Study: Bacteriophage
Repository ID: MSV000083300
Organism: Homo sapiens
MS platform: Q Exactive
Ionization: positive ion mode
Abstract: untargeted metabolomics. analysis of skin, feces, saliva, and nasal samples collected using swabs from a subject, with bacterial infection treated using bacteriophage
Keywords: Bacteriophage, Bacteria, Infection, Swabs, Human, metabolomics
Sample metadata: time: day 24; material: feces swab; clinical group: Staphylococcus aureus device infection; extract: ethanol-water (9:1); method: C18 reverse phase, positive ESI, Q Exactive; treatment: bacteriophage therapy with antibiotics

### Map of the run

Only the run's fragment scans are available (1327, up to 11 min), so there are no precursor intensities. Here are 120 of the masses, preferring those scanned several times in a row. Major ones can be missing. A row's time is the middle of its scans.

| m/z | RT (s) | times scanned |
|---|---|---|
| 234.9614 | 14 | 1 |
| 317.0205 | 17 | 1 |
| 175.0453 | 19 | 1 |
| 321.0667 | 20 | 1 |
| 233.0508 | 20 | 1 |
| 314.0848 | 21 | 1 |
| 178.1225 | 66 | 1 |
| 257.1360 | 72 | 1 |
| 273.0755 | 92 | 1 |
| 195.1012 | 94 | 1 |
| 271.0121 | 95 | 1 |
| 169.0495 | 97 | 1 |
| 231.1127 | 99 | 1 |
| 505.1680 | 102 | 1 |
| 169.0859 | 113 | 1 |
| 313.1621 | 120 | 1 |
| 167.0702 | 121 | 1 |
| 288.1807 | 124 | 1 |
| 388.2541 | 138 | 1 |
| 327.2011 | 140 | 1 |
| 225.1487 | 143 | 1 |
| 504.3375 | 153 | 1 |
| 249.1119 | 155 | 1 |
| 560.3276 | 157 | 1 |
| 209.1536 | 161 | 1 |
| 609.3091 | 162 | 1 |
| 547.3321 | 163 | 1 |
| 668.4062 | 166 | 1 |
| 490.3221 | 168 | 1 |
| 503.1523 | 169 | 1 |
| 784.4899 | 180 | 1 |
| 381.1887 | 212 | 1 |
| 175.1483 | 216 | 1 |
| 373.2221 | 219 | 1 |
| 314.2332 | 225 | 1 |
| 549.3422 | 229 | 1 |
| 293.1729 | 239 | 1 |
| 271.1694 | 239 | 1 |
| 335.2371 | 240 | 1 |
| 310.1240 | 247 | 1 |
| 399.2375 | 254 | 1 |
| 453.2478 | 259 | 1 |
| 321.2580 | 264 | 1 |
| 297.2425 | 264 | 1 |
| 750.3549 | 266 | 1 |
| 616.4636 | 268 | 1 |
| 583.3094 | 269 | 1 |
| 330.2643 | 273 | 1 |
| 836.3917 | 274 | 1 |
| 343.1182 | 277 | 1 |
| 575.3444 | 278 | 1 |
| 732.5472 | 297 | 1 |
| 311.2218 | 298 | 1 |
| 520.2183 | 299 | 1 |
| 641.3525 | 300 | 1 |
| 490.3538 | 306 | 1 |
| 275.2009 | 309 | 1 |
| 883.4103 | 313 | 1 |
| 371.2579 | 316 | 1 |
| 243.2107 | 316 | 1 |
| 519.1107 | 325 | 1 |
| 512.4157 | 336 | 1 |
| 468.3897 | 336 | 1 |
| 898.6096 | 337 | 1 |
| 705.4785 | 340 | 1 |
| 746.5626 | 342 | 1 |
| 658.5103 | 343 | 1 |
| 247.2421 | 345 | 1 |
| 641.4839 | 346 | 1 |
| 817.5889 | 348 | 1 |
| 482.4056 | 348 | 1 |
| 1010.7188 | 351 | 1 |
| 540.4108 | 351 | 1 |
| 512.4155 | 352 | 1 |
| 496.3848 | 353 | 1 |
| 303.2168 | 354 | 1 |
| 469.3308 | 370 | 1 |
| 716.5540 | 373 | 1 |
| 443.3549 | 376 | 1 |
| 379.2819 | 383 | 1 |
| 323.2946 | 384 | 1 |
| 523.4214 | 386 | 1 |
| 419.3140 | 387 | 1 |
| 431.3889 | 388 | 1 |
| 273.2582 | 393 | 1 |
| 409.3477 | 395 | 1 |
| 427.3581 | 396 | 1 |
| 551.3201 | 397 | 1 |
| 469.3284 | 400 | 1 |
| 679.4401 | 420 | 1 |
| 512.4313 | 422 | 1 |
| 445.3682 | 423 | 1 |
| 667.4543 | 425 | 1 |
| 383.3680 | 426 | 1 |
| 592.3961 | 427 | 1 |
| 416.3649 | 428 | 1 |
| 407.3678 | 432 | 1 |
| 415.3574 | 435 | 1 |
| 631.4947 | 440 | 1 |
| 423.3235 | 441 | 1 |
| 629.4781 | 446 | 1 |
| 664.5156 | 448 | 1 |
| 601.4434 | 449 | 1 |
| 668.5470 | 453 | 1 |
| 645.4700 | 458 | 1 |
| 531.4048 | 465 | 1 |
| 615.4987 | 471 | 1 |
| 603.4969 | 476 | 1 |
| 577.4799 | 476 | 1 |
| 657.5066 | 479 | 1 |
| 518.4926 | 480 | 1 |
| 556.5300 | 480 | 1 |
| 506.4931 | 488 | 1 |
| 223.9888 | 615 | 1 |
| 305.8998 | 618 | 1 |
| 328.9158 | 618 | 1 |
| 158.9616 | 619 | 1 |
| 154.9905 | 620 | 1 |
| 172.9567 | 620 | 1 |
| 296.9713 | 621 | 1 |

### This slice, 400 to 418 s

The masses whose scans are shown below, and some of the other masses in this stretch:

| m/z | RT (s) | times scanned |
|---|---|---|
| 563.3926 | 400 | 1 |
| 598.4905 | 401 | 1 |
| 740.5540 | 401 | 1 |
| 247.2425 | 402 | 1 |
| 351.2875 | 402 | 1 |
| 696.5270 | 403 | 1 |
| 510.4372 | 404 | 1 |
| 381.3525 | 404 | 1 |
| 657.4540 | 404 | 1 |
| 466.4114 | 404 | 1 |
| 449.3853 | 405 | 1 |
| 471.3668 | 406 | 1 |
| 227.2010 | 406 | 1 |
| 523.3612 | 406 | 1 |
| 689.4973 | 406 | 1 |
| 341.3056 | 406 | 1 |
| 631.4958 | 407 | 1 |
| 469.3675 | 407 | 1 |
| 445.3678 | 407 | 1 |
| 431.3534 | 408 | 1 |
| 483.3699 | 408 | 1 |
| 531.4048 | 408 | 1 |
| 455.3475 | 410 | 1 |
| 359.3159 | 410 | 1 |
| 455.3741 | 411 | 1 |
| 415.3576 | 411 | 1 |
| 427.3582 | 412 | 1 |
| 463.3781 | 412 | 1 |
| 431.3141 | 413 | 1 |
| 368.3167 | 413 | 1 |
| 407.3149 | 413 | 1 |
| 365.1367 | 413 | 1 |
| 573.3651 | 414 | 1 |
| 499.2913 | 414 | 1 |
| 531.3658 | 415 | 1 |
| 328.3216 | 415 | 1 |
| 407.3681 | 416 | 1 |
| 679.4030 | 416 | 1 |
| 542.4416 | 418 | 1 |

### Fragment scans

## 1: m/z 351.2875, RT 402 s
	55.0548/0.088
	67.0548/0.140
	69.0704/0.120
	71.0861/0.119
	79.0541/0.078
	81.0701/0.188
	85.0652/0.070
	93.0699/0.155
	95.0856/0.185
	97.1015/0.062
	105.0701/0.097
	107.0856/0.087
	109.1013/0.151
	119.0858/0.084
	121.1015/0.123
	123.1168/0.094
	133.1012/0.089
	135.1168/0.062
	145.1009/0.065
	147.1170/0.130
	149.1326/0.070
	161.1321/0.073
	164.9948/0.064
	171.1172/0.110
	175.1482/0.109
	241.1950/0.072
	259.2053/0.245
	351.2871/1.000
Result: Low-mass fragments fit 161.1321 C12H17+, 149.1326 C11H17+, 147.1170 C11H15+, 145.1009 C11H13+, 135.1168 C10H15+, 133.1012 C10H13+, 123.1168 C9H15+, 121.1015 C9H13+, 119.0858 C9H11+, 109.1013 C8H13+, 107.0856 C8H11+, 105.0701 C8H9+, 97.1015 C7H13+, 95.0856 C7H11+, 93.0699 C7H9+, 85.0652 C5H9O+, 81.0701 C6H9+, 79.0541 C6H7+, 71.0861 C5H11+, 69.0704 C5H9+, 67.0548 C5H7+, 55.0548 C4H7+.

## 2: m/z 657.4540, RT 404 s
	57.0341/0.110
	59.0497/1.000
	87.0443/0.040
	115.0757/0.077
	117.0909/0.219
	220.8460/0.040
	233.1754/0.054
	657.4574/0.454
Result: Ion C34H66NaO10+, likely [M+Na]+ of C34H66O10; structure open. Another ion of the same compound would help confirm this.
Peak formulas, by exact mass: 57.0341 C3H5O+; 59.0497 C3H7O+; 87.0443 C4H7O2+; 115.0757 C6H11O2+; 117.0909 C6H13O2+; 233.1754 C12H25O4+; 657.4574 precursor

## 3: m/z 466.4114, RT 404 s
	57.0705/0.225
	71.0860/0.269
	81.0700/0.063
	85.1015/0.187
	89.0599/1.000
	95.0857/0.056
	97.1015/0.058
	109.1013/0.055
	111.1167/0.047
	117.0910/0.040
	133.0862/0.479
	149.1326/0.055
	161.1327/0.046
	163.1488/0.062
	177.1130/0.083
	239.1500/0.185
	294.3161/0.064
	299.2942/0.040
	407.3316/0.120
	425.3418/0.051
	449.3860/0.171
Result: Tentatively CCCCCCCCCCCCCCCOCCOCCOCCOCCOCCO or a related isomer (C25H52O6, [M+NH4]+). Likely class: Organooxygen compounds.
Peak formulas, by exact mass: 57.0705 C4H9+; 71.0860 C5H11+; 81.0700 C6H9+; 85.1015 C6H13+; 95.0857 C7H11+; 97.1015 C7H13+; 109.1013 C8H13+; 111.1167 C8H15+; 117.0910 C6H13O2+; 149.1326 C11H17+; 161.1327 C12H17+; 163.1488 C12H19+; 239.1500 C10H23O6+; 449.3860 C25H53O6+

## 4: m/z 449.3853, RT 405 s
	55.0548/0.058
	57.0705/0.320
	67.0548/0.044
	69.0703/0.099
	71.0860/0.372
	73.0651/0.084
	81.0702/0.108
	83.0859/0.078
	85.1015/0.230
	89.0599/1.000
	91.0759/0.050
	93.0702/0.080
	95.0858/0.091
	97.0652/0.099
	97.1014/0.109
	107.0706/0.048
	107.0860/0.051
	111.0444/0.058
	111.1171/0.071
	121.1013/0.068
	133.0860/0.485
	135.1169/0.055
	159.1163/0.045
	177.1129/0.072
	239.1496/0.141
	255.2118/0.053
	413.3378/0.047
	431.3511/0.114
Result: Comes out with scan 3, and together they fit one molecule, C25H52O6, as [M+NH4]+ there and [M+H]+ here. Tentatively CCCCCCCCCCCCCCCOCCOCCOCCOCCOCCO or a related isomer (C25H52O6, [M+H]+). Likely class: Organooxygen compounds.
Peak formulas, by exact mass: 55.0548 C4H7+; 57.0705 C4H9+; 67.0548 C5H7+; 69.0703 C5H9+; 71.0860 C5H11+; 73.0651 C4H9O+; 81.0702 C6H9+; 83.0859 C6H11+; 85.1015 C6H13+; 91.0759 C4H11O2+; 93.0702 C7H9+; 95.0858 C7H11+; 97.0652 C6H9O+; 97.1014 C7H13+; 107.0706 C4H11O3+; 107.0860 C8H11+; 111.0444 C6H7O2+; 111.1171 C8H15+; 121.1013 C9H13+; 135.1169 C10H15+; 159.1163 C12H15+; 239.1496 C10H23O6+

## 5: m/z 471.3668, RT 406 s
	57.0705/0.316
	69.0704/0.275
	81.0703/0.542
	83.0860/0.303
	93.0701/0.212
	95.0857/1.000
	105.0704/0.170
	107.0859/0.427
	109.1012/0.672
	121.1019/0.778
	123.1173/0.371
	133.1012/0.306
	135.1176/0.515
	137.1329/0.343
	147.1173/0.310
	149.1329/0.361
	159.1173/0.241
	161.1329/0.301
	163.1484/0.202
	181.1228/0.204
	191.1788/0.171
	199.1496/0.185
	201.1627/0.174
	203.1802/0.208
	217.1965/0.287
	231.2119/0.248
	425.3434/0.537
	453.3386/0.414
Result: Comes out with scan 3, and together they fit one molecule, C25H52O6, as [M+NH4]+ there and [M+Na]+ here. Without that clue: Low-mass fragments fit 163.1484 C12H19+, 161.1329 C12H17+, 159.1173 C12H15+, 149.1329 C11H17+, 147.1173 C11H15+, 137.1329 C10H17+, 135.1176 C10H15+, 133.1012 C10H13+, 123.1173 C9H15+, 121.1019 C9H13+, 109.1012 C8H13+, 107.0859 C8H11+, 105.0704 C8H9+, 95.0857 C7H11+, 93.0701 C7H9+, 83.0860 C6H11+, 81.0703 C6H9+, 69.0704 C5H9+, 57.0705 C4H9+. Ranked ion formulas (unconfirmed): C27H51O6+, score 0.19.

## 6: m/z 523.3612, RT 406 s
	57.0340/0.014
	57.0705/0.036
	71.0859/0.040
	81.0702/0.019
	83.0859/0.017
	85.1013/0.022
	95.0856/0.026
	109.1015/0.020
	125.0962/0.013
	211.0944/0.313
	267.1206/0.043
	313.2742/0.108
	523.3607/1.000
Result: Ion formula probably C28H52NaO7+.
Peak formulas, by exact mass: 57.0340 C3H5O+; 57.0705 C4H9+; 71.0859 C5H11+; 81.0702 C6H9+; 83.0859 C6H11+; 85.1013 C6H13+; 95.0856 C7H11+; 109.1015 C8H13+; 125.0962 C8H13O+; 211.0944 C9H16NaO4+; 267.1206 C12H20NaO5+; 313.2742 C19H37O3+; 523.3607 precursor

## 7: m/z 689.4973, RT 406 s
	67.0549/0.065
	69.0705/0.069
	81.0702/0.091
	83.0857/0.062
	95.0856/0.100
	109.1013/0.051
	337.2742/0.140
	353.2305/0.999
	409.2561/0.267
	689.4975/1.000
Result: Ion formula probably C39H70NaO8+. This spectrum alone may not be enough to confirm it.
Peak formulas, by exact mass: 67.0549 C5H7+; 69.0705 C5H9+; 81.0702 C6H9+; 83.0857 C6H11+; 95.0856 C7H11+; 109.1013 C8H13+; 337.2742 C21H37O3+; 353.2305 C18H34NaO5+; 409.2561 C21H38NaO6+; 689.4975 precursor

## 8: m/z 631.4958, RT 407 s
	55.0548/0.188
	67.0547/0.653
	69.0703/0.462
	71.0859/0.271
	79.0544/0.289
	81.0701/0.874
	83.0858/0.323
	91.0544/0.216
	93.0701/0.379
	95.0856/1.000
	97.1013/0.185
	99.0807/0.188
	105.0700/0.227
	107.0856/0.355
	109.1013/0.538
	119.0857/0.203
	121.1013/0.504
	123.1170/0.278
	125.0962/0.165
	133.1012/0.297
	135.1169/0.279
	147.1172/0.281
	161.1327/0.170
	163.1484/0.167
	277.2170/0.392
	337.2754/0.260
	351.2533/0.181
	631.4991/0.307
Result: Ion formula probably C39H67O6+.
Peak formulas, by exact mass: 55.0548 C4H7+; 67.0547 C5H7+; 69.0703 C5H9+; 71.0859 C5H11+; 79.0544 C6H7+; 81.0701 C6H9+; 83.0858 C6H11+; 91.0544 C7H7+; 93.0701 C7H9+; 95.0856 C7H11+; 97.1013 C7H13+; 99.0807 C6H11O+; 105.0700 C8H9+; 107.0856 C8H11+; 109.1013 C8H13+; 119.0857 C9H11+; 121.1013 C9H13+; 123.1170 C9H15+; 125.0962 C8H13O+; 133.1012 C10H13+; 135.1169 C10H15+; 147.1172 C11H15+; 161.1327 C12H17+; 163.1484 C12H19+; 277.2170 C18H29O2+; 337.2754 C21H37O3+; 351.2533 C21H35O4+; 631.4991 precursor

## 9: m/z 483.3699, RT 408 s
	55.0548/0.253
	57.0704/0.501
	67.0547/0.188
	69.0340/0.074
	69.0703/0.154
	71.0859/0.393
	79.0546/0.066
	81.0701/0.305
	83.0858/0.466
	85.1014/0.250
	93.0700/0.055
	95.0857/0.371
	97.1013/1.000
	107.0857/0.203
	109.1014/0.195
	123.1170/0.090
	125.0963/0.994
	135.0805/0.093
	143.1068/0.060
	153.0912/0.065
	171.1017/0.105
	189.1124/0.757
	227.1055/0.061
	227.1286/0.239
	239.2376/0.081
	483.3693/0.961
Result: Ranked ion formulas (unconfirmed): C28H51O6+, score 0.53. Top candidate: [M+H]+ of C28H50O6. If C28H51O6+: assigned product ions: 239.2376 C16H31O+, 227.1286 C12H19O4+, 189.1124 C9H17O4+, 171.1017 C9H15O3+, 153.0912 C9H13O2+, 143.1068 C8H15O2+, 135.0805 C9H11O+, 125.0963 C8H13O+, 123.1170 C9H15+, 109.1014 C8H13+, 107.0857 C8H11+, 97.1013 C7H13+, 95.0857 C7H11+, 93.0700 C7H9+, 85.1014 C6H13+, 83.0858 C6H11+, 81.0701 C6H9+, 79.0546 C6H7+, 71.0859 C5H11+, 69.0703 C5H9+, 69.0340 C4H5O+, 67.0547 C5H7+, 57.0704 C4H9+, 55.0548 C4H7+.

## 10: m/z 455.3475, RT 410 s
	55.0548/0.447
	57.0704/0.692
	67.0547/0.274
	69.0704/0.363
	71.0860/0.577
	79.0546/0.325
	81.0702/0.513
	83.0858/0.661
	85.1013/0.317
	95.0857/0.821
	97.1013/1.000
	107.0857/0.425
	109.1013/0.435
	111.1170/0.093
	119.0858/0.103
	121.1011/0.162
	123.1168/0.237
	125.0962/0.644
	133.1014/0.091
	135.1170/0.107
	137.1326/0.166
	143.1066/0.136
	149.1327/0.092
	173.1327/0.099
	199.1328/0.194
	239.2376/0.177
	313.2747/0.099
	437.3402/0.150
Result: Low-mass fragments fit 173.1327 C13H17+, 149.1327 C11H17+, 143.1066 C8H15O2+, 137.1326 C10H17+, 135.1170 C10H15+, 133.1014 C10H13+, 125.0962 C8H13O+, 123.1168 C9H15+, 121.1011 C9H13+, 119.0858 C9H11+, 111.1170 C8H15+, 109.1013 C8H13+, 107.0857 C8H11+, 97.1013 C7H13+, 95.0857 C7H11+, 85.1013 C6H13+, 83.0858 C6H11+, 81.0702 C6H9+, 79.0546 C6H7+, 71.0860 C5H11+, 69.0704 C5H9+, 67.0547 C5H7+, 57.0704 C4H9+, 55.0548 C4H7+.

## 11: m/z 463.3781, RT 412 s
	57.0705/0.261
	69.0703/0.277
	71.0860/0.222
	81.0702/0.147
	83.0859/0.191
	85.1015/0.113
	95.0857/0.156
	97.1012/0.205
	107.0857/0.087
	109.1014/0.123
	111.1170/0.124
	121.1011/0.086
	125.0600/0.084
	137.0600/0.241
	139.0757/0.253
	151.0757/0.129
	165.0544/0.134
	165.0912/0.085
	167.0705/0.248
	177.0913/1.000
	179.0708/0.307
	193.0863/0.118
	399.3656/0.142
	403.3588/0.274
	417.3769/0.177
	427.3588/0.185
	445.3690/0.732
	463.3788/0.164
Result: Ion C29H51O4+, likely [M+H]+ of C29H50O4; structure open.
Structure candidates for C29H50O4 [M+H]+, most likely first: 0.12 CC1=C(C)C(=O)C2(CCC(C)(O)CCCC(C)CCCC(C)CCCC(C)C)OC2(C)C1=O; 0.08 Alpha-Tocospiro A, CC(=O)C1(O)C(C)=C(C)C(=O)C12CCC(C)(CCCC(C)CCCC(C)CCCC(C)C)O2; 0.08 CC1=C(CCC(C)(O)CCCC(C)CCCC(C)CCCC(C)C)C(=O)C2(C)OC2(C)C1=O; 0.06 CC(=O)C12OC(C)(CCCC(C)CCCC(C)CCCC(C)C)CCC1(O)C(=O)C(C)=C2C; 0.04 CC1=C(C)C(=O)C2(CCC(C)(CCCC(C)CCCC(C)CCCC(C)C)O2)C(C)(O)C1=O; 0.62 something else
Peak formulas, by exact mass: 57.0705 C4H9+; 69.0703 C5H9+; 71.0860 C5H11+; 81.0702 C6H9+; 83.0859 C6H11+; 85.1015 C6H13+; 95.0857 C7H11+; 97.1012 C7H13+; 107.0857 C8H11+; 109.1014 C8H13+; 111.1170 C8H15+; 121.1011 C9H13+; 125.0600 C7H9O2+; 137.0600 C8H9O2+; 139.0757 C8H11O2+; 151.0757 C9H11O2+; 165.0544 C9H9O3+; 165.0912 C10H13O2+; 167.0705 C9H11O3+; 177.0913 C11H13O2+; 179.0708 C10H11O3+; 193.0863 C11H13O3+; 403.3588 C27H47O2+; 427.3588 C29H47O2+; 445.3690 C29H49O3+; 463.3788 precursor

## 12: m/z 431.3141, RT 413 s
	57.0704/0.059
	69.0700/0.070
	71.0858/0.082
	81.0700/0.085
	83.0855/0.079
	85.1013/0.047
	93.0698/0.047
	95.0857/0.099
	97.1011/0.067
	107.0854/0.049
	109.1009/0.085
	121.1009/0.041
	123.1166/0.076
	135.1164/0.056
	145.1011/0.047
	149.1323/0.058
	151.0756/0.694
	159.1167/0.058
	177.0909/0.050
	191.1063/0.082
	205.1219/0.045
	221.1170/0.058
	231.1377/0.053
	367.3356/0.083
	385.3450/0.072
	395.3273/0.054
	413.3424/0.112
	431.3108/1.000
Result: Low-mass fragments fit 159.1167 C12H15+, 149.1323 C11H17+, 145.1011 C11H13+, 135.1164 C10H15+, 123.1166 C9H15+, 121.1009 C9H13+, 109.1009 C8H13+, 107.0854 C8H11+, 97.1011 C7H13+, 95.0857 C7H11+, 93.0698 C7H9+, 85.1013 C6H13+, 83.0855 C6H11+, 81.0700 C6H9+, 71.0858 C5H11+, 69.0700 C5H9+, 57.0704 C4H9+. Ranked ion formulas (unconfirmed): C27H43O4+, score 0.27. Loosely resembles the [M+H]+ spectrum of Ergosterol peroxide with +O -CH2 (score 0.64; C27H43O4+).

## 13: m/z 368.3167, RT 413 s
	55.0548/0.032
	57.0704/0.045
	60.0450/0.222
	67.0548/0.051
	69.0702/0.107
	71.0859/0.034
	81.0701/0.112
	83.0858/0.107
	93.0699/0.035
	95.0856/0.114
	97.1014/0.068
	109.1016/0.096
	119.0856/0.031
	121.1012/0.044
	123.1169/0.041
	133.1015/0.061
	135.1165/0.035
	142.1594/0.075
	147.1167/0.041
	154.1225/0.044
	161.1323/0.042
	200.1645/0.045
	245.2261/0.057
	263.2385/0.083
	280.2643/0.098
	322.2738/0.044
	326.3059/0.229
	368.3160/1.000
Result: Ion formula probably C22H42NO3+.
Peak formulas, by exact mass: 55.0548 C4H7+; 57.0704 C4H9+; 60.0450 C2H6NO+; 67.0548 C5H7+; 69.0702 C5H9+; 71.0859 C5H11+; 81.0701 C6H9+; 83.0858 C6H11+; 93.0699 C7H9+; 95.0856 C7H11+; 97.1014 C7H13+; 109.1016 C8H13+; 119.0856 C9H11+; 121.1012 C9H13+; 123.1169 C9H15+; 133.1015 C10H13+; 135.1165 C10H15+; 142.1594 C9H20N+; 147.1167 C11H15+; 154.1225 C9H16NO+; 161.1323 C12H17+; 200.1645 C11H22NO2+; 280.2643 C18H34NO+; 322.2738 C20H36NO2+; 326.3059 C20H40NO2+; 368.3160 precursor

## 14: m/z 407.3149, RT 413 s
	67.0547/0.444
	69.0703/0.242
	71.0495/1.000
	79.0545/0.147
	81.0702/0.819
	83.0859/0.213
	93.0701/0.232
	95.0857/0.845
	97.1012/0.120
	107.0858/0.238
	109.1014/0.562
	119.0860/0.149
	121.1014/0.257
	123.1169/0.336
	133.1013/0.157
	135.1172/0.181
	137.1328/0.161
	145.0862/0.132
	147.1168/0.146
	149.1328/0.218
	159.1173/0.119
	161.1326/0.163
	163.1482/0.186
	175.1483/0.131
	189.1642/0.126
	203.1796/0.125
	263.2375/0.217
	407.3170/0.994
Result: Ion formula probably C25H43O4+.
Peak formulas, by exact mass: 67.0547 C5H7+; 69.0703 C5H9+; 71.0495 C4H7O+; 79.0545 C6H7+; 81.0702 C6H9+; 83.0859 C6H11+; 93.0701 C7H9+; 95.0857 C7H11+; 97.1012 C7H13+; 107.0858 C8H11+; 109.1014 C8H13+; 119.0860 C9H11+; 121.1014 C9H13+; 123.1169 C9H15+; 133.1013 C10H13+; 135.1172 C10H15+; 137.1328 C10H17+; 145.0862 C7H13O3+; 147.1168 C11H15+; 149.1328 C11H17+; 159.1173 C12H15+; 161.1326 C12H17+; 163.1482 C12H19+; 175.1483 C13H19+; 189.1642 C14H21+; 203.1796 C15H23+; 263.2375 C18H31O+; 407.3170 precursor

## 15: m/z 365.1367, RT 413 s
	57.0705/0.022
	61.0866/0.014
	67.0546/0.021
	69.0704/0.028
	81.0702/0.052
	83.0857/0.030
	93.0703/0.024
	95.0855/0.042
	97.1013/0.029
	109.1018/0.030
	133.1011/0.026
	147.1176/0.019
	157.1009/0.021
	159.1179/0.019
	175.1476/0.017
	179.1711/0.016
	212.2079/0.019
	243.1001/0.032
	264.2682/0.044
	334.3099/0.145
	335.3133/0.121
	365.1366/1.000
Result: Low-mass fragments fit 157.1009 C12H13+, 147.1176 C11H15+, 133.1011 C10H13+, 109.1018 C8H13+, 97.1013 C7H13+, 95.0855 C7H11+, 93.0703 C7H9+, 83.0857 C6H11+, 81.0702 C6H9+, 69.0704 C5H9+, 67.0546 C5H7+, 57.0705 C4H9+.

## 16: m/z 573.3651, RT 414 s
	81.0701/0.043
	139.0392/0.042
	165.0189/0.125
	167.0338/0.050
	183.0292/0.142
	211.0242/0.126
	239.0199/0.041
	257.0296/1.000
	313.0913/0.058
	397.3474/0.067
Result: Ion formula probably C30H53O10+. Another ion of the same compound would help confirm this.
Peak formulas, by exact mass: 81.0701 C6H9+; 139.0392 C7H7O3+; 165.0189 C8H5O4+; 167.0338 C8H7O4+; 183.0292 C8H7O5+; 211.0242 C9H7O6+; 239.0199 C10H7O7+; 257.0296 C10H9O8+; 313.0913 C14H17O8+; 397.3474 C28H45O+

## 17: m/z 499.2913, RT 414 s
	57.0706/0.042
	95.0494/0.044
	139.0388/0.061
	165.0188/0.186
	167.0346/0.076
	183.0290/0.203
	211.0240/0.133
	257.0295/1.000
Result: Ranked ion formulas (unconfirmed): C26H43O9+, score 0.81. If C26H43O9+: fragment formulas: 257.0295 C10H9O8+, 211.0240 C9H7O6+, 183.0290 C8H7O5+, 167.0346 C8H7O4+, 165.0188 C8H5O4+, 139.0388 C7H7O3+, 95.0494 C6H7O+, 57.0706 C4H9+.

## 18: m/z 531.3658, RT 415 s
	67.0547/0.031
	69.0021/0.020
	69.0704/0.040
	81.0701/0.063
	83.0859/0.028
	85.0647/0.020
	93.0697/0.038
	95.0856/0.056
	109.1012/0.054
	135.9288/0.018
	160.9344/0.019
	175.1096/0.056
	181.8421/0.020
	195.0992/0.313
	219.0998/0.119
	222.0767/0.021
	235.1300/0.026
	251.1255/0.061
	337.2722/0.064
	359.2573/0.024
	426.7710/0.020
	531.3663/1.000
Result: Ion formula probably C30H52NaO6+.
Peak formulas, by exact mass: 67.0547 C5H7+; 69.0704 C5H9+; 81.0701 C6H9+; 83.0859 C6H11+; 85.0647 C5H9O+; 93.0697 C7H9+; 95.0856 C7H11+; 109.1012 C8H13+; 175.1096 C10H16NaO+; 195.0992 C9H16NaO3+; 219.0998 C11H16NaO3+; 235.1300 C12H20NaO3+; 251.1255 C12H20NaO4+; 337.2722 C19H38NaO3+; 531.3663 precursor

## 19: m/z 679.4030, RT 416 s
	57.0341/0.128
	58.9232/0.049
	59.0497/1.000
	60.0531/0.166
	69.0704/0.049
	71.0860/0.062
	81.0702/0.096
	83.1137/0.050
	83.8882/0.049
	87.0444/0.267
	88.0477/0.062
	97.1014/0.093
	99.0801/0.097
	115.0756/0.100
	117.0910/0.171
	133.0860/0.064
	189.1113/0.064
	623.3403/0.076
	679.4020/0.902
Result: Low-mass fragments fit 133.0860 C6H13O3+, 117.0910 C6H13O2+, 115.0756 C6H11O2+, 97.1014 C7H13+, 87.0444 C4H7O2+, 81.0702 C6H9+, 71.0860 C5H11+, 59.0497 C3H7O+, 57.0341 C3H5O+. Ranked ion formulas (unconfirmed): C35H60NaO11+, score 0.19.

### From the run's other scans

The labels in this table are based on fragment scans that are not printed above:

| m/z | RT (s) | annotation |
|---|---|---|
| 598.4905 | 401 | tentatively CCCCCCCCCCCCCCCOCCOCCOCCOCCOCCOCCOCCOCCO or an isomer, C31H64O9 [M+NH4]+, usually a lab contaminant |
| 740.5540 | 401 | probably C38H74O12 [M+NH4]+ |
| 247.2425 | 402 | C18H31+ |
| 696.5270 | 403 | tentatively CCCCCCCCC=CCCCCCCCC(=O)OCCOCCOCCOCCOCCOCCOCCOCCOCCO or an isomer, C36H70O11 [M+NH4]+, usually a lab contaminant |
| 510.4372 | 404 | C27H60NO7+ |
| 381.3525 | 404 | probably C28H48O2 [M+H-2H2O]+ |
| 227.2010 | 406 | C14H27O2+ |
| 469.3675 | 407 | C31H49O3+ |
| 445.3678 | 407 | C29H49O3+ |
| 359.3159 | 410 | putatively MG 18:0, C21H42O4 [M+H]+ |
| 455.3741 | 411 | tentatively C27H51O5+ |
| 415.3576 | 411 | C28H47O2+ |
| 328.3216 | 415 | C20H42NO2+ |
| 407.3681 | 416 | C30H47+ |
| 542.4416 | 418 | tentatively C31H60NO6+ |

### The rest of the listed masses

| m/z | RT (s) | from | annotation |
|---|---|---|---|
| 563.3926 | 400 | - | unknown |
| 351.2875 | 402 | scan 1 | unknown |
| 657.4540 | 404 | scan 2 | probably C34H66O10 [M+Na]+ |
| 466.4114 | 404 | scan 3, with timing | probably [M+NH4]+ of the molecule that gives 449.3853 (tentatively CCCCCCCCCCCCCCCOCCOCCOCCOCCOCCO or an isomer), usually a lab contaminant |
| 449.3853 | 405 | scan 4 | tentatively CCCCCCCCCCCCCCCOCCOCCOCCOCCOCCO or an isomer, C25H52O6 [M+H]+, usually a lab contaminant |
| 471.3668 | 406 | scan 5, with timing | probably [M+Na]+ of the molecule that gives 449.3853 (tentatively CCCCCCCCCCCCCCCOCCOCCOCCOCCOCCO or an isomer), usually a lab contaminant |
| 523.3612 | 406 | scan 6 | tentatively C28H52NaO7+ |
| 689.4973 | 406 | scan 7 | tentatively C39H70NaO8+ |
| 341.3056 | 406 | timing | probably [M+H-H2O]+ of the molecule that gives 359.3159 (putatively MG 18:0) |
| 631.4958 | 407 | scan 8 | tentatively C39H67O6+ |
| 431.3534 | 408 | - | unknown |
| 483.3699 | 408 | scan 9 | unknown |
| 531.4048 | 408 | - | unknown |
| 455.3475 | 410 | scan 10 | unknown |
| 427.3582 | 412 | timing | probably [M+H-2H2O]+ of the molecule that gives 463.3781 (C29H50O4) |
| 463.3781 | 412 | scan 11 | probably C29H50O4 [M+H]+ |
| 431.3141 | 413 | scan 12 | unknown |
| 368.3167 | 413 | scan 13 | tentatively C22H42NO3+ |
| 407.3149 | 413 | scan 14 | tentatively C25H43O4+ |
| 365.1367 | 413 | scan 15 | unknown |
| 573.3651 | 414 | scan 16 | tentatively C30H53O10+ |
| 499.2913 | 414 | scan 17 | unknown |
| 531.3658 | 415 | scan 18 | tentatively C30H52NaO6+ |
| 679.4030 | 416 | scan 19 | unknown |

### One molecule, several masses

- At 405 s, 3 masses probably come from one molecule, tentatively CCCCCCCCCCCCCCCOCCOCCOCCOCCOCCO or an isomer (C25H52O6), usually a lab contaminant: 449.3853 [M+H]+, 471.3668 [M+Na]+ and 466.4114 [M+NH4]+.
- At 410 s, 2 masses probably come from one molecule, putatively MG 18:0 (C21H42O4): 359.3159 [M+H]+ and 341.3056 [M+H-H2O]+.
- At 412 s, 2 masses probably come from one molecule, C29H50O4: 463.3781 [M+H]+ and 427.3582 [M+H-2H2O]+.